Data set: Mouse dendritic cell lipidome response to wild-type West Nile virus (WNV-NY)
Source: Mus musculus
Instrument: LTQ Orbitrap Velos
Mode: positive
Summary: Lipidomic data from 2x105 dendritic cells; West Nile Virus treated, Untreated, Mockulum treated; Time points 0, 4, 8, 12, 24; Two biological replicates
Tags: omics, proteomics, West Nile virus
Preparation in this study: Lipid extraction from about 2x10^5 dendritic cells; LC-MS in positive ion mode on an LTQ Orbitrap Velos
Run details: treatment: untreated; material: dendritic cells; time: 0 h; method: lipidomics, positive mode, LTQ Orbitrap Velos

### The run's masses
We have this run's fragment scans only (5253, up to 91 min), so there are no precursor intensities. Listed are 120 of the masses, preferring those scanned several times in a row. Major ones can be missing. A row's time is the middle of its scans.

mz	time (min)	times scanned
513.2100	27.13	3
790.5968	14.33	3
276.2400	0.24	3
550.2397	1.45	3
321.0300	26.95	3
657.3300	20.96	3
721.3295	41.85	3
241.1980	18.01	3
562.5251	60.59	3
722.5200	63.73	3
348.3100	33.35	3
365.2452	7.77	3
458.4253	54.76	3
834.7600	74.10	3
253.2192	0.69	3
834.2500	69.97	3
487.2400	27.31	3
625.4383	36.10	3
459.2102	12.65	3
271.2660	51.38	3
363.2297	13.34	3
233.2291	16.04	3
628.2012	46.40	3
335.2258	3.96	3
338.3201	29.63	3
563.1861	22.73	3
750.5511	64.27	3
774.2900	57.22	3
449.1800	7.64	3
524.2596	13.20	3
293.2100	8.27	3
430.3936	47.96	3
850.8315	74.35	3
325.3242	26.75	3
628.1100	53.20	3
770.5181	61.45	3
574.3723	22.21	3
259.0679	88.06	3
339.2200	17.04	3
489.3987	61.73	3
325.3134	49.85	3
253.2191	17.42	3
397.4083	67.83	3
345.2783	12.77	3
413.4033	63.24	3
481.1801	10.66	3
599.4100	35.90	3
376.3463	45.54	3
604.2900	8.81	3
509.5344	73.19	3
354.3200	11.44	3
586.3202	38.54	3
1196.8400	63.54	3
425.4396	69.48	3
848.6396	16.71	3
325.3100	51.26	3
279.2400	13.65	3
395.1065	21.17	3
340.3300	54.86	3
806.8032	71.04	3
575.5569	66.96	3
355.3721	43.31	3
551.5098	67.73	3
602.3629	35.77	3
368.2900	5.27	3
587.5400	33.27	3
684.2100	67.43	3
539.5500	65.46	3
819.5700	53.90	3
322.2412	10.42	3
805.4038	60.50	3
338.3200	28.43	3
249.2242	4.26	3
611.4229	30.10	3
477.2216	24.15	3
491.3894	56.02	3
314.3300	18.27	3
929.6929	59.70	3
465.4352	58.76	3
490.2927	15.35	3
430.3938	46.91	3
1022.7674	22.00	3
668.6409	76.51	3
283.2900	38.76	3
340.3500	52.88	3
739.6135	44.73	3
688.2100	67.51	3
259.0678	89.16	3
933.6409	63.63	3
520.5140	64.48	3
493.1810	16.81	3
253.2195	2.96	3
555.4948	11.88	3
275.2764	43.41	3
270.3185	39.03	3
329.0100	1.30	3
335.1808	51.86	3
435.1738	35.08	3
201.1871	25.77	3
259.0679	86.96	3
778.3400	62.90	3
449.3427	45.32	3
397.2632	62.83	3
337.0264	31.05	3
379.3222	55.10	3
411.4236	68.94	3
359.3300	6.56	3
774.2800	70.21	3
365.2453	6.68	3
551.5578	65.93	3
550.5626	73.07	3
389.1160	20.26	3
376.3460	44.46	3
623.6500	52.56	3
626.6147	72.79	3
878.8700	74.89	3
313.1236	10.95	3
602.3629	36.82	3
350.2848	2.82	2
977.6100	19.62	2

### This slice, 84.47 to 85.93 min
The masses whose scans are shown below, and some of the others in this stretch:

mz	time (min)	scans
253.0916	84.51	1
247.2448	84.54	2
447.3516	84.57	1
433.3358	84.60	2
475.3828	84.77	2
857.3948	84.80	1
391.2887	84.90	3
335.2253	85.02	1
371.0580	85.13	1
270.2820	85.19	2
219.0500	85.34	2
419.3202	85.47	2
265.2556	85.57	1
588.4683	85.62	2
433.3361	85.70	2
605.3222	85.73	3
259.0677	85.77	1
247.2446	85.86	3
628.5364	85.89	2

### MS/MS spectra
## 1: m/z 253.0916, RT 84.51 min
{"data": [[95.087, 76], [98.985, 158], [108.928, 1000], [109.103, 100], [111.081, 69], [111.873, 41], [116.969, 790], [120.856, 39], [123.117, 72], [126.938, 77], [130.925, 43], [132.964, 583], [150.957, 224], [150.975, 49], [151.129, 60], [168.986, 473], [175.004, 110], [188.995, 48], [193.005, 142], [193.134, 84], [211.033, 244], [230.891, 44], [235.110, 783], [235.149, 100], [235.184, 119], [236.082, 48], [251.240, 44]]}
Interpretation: Low-mass fragments fit 109.103 C8H13+, 95.087 C7H11+.

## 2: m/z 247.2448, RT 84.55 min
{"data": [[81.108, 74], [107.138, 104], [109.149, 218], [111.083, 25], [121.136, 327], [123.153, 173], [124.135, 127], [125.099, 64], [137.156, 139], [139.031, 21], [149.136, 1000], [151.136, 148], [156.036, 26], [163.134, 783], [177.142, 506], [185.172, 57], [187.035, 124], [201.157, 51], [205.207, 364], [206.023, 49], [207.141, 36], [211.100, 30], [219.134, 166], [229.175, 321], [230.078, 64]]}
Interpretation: The ion is C18H31+. This scan alone may not settle the call. Some main peaks are unassigned, so the spectrum may be mixed.

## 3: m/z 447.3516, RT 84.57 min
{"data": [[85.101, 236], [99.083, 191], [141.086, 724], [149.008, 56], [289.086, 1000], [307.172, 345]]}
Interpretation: Low-mass fragments fit 99.083 C6H11O+, 85.101 C6H13+.

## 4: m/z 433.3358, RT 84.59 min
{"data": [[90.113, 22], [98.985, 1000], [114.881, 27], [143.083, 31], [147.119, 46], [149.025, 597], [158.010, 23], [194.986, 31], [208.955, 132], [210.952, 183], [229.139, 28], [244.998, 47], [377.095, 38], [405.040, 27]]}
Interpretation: Tentative composition C27H45O4+. Some main peaks are unassigned, so the spectrum may be mixed.

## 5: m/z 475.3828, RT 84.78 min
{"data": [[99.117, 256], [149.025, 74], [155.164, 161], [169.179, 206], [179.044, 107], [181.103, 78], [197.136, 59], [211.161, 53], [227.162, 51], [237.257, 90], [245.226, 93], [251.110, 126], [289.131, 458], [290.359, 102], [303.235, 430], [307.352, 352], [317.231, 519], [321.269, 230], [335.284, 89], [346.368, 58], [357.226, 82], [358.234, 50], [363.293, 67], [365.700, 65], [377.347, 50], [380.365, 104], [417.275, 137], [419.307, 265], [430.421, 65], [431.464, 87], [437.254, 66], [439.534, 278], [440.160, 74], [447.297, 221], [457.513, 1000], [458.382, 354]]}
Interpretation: Tentative composition C30H51O4+. Some main peaks are unassigned, so the spectrum may be mixed.

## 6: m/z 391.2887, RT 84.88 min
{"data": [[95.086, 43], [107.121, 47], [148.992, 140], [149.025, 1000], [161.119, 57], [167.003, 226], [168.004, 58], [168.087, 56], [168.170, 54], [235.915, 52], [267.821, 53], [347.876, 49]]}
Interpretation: Tentative composition C24H39O4+. Class: Benzene and substituted derivatives.
Peak formulas, by exact mass:
- 161.119 C8H17O3+
- 149.025 C8H5O3+
- 95.086 C7H11+

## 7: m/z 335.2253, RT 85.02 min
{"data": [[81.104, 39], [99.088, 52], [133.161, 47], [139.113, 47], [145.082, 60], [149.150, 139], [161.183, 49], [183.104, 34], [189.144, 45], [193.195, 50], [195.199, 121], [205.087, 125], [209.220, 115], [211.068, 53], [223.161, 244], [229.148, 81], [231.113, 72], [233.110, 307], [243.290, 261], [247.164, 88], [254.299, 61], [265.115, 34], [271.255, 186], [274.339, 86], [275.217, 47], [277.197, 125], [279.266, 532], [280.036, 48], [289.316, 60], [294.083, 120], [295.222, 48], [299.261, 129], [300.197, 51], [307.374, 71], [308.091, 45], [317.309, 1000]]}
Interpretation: Tentative composition C20H31O4+. This scan alone may not settle the call. Some main peaks are unassigned, so the spectrum may be mixed.

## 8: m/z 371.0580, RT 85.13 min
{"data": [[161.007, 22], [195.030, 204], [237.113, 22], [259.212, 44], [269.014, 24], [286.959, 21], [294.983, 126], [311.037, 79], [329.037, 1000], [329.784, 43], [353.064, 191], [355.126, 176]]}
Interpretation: Formula candidates: C14H15N2O8S+, score 0.35.

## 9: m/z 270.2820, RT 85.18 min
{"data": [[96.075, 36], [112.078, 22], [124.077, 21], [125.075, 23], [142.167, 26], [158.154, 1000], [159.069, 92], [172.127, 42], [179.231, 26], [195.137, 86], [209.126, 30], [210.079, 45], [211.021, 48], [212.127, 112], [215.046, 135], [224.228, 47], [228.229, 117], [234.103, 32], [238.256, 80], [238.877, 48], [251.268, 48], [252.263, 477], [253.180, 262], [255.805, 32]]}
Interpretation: Likely formula C17H35NO ([M+H]+, ion C17H36NO+). Some main peaks are unassigned, so the spectrum may be mixed.

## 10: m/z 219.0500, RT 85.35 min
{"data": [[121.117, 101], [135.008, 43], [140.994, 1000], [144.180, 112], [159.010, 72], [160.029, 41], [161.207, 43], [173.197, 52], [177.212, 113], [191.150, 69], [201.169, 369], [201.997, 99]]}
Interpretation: The ion is C12H11O2S+. This scan alone may not settle the call. Some main peaks are unassigned, so the spectrum may be mixed.

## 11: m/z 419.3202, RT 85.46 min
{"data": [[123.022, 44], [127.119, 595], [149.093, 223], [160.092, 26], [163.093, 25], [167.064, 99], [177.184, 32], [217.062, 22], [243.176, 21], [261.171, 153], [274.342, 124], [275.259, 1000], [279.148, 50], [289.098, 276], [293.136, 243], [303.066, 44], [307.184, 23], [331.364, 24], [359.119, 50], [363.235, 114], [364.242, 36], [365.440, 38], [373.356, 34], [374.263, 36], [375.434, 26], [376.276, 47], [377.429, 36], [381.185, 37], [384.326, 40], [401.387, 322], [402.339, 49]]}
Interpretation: Tentative composition C26H43O4+. This scan alone may not settle the call. Some main peaks are unassigned, so the spectrum may be mixed.

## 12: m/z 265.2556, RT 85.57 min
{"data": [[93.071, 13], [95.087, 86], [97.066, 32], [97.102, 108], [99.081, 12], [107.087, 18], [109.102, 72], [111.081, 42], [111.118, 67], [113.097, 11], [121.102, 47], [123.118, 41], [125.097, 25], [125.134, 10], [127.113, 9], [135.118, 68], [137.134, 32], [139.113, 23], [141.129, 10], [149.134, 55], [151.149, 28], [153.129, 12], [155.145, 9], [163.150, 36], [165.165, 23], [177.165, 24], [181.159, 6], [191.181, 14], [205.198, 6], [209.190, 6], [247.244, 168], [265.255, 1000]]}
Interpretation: The ion is C18H33O+.
Peak formulas, by exact mass:
- 265.255 precursor
- 247.244 C18H31+
- 191.181 C14H23+
- 177.165 C13H21+
- 165.165 C12H21+
- 163.150 C12H19+
- 155.145 C10H19O+
- 153.129 C10H17O+
- 151.149 C11H19+
- 149.134 C11H17+
- 141.129 C9H17O+
- 139.113 C9H15O+
- 137.134 C10H17+
- 135.118 C10H15+
- 127.113 C8H15O+
- 125.134 C9H17+
- 125.097 C8H13O+
- 123.118 C9H15+
- 121.102 C9H13+
- 113.097 C7H13O+
- 111.118 C8H15+
- 111.081 C7H11O+
- 109.102 C8H13+
- 107.087 C8H11+
- 99.081 C6H11O+
- 97.102 C7H13+
- 97.066 C6H9O+
- 95.087 C7H11+
- 93.071 C7H9+

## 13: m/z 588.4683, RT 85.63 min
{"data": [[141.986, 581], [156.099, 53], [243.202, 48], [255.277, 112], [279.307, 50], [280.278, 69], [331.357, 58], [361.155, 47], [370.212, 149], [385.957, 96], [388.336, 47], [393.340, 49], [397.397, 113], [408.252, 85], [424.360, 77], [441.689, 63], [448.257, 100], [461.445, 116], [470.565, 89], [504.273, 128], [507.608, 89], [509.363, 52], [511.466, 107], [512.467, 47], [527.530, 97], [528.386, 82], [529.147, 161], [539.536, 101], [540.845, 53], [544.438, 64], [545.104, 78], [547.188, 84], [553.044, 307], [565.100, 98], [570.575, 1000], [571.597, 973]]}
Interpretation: Tentative composition C36H62NO5+. This scan alone may not settle the call. Some main peaks are unassigned, so the spectrum may be mixed.

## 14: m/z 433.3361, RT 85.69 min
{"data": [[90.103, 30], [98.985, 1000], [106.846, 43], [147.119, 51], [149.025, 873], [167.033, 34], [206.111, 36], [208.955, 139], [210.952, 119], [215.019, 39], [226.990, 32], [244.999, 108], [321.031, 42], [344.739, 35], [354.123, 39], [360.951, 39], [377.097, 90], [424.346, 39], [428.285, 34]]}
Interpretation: Tentative composition C27H45O4+.

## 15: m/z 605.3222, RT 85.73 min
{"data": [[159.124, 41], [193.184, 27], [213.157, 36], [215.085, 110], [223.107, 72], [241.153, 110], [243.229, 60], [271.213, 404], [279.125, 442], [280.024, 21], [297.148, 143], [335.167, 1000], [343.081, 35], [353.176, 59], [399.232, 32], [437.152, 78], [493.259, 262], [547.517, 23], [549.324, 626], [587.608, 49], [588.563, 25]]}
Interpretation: The ion is C33H51O6P2+. This scan alone may not settle the call.

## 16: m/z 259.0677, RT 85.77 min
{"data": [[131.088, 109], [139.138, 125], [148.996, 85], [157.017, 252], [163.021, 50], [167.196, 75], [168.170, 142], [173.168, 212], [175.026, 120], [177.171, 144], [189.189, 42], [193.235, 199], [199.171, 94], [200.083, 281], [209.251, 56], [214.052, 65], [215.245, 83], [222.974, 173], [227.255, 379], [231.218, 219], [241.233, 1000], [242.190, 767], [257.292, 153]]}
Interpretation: Low-mass fragments fit 131.088 C10H11+.

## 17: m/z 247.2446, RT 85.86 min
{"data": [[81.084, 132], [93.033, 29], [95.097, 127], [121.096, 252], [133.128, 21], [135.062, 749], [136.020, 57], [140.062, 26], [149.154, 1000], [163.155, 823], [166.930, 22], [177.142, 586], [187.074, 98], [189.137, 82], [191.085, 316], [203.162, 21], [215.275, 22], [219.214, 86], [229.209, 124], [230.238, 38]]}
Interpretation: The ion is C18H31+. This scan alone may not settle the call. Some main peaks are unassigned, so the spectrum may be mixed.

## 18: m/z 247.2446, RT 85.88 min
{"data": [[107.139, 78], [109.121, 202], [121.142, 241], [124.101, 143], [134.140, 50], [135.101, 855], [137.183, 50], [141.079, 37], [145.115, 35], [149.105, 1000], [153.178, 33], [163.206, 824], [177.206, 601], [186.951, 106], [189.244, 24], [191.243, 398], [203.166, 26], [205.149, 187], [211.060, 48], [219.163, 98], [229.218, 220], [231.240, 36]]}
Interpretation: The ion is C18H31+. This scan alone may not settle the call. Some main peaks are unassigned, so the spectrum may be mixed.

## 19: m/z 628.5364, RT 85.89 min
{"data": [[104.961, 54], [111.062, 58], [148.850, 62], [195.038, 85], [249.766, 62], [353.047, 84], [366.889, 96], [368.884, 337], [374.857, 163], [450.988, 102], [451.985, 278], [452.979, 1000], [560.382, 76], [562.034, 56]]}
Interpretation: Reads as inorganic or metal-containing ion.

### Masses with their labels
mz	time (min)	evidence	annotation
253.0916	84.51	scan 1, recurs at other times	unassigned (perhaps background, or a peak's tail)
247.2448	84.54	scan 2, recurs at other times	probably C18H31+ (the spectrum may be mixed) (perhaps background, or a peak's tail)
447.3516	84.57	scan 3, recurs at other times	unassigned (perhaps background, or a peak's tail)
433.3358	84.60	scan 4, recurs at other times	tentatively C27H45O4+ (the spectrum may be mixed) (perhaps background, or a peak's tail)
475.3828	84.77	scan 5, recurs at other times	tentatively C30H51O4+ (the spectrum may be mixed) (perhaps background, or a peak's tail)
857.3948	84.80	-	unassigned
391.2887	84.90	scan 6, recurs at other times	tentatively C24H39O4+ (perhaps background, or a peak's tail)
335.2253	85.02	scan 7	tentatively C20H31O4+ (the spectrum may be mixed)
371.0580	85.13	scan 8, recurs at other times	unassigned (perhaps background, or a peak's tail)
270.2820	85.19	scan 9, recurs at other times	probably C17H35NO [M+H]+ (the spectrum may be mixed) (perhaps background, or a peak's tail)
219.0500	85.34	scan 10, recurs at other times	probably C12H11O2S+ (the spectrum may be mixed) (perhaps background, or a peak's tail)
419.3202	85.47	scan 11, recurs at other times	tentatively C26H43O4+ (the spectrum may be mixed) (perhaps background, or a peak's tail)
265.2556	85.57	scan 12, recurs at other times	C18H33O+ (perhaps background, or a peak's tail)
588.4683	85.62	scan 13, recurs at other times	tentatively C36H62NO5+ (the spectrum may be mixed) (perhaps background, or a peak's tail)
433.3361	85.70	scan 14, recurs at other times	tentatively C27H45O4+ (perhaps background, or a peak's tail)
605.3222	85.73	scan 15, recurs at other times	probably C33H51O6P2+ (perhaps background, or a peak's tail)
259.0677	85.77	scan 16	unassigned
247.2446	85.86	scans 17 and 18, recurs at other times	probably C18H31+ (the spectrum may be mixed) (perhaps background, or a peak's tail)
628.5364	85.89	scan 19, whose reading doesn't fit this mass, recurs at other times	unassigned (perhaps background, or a peak's tail)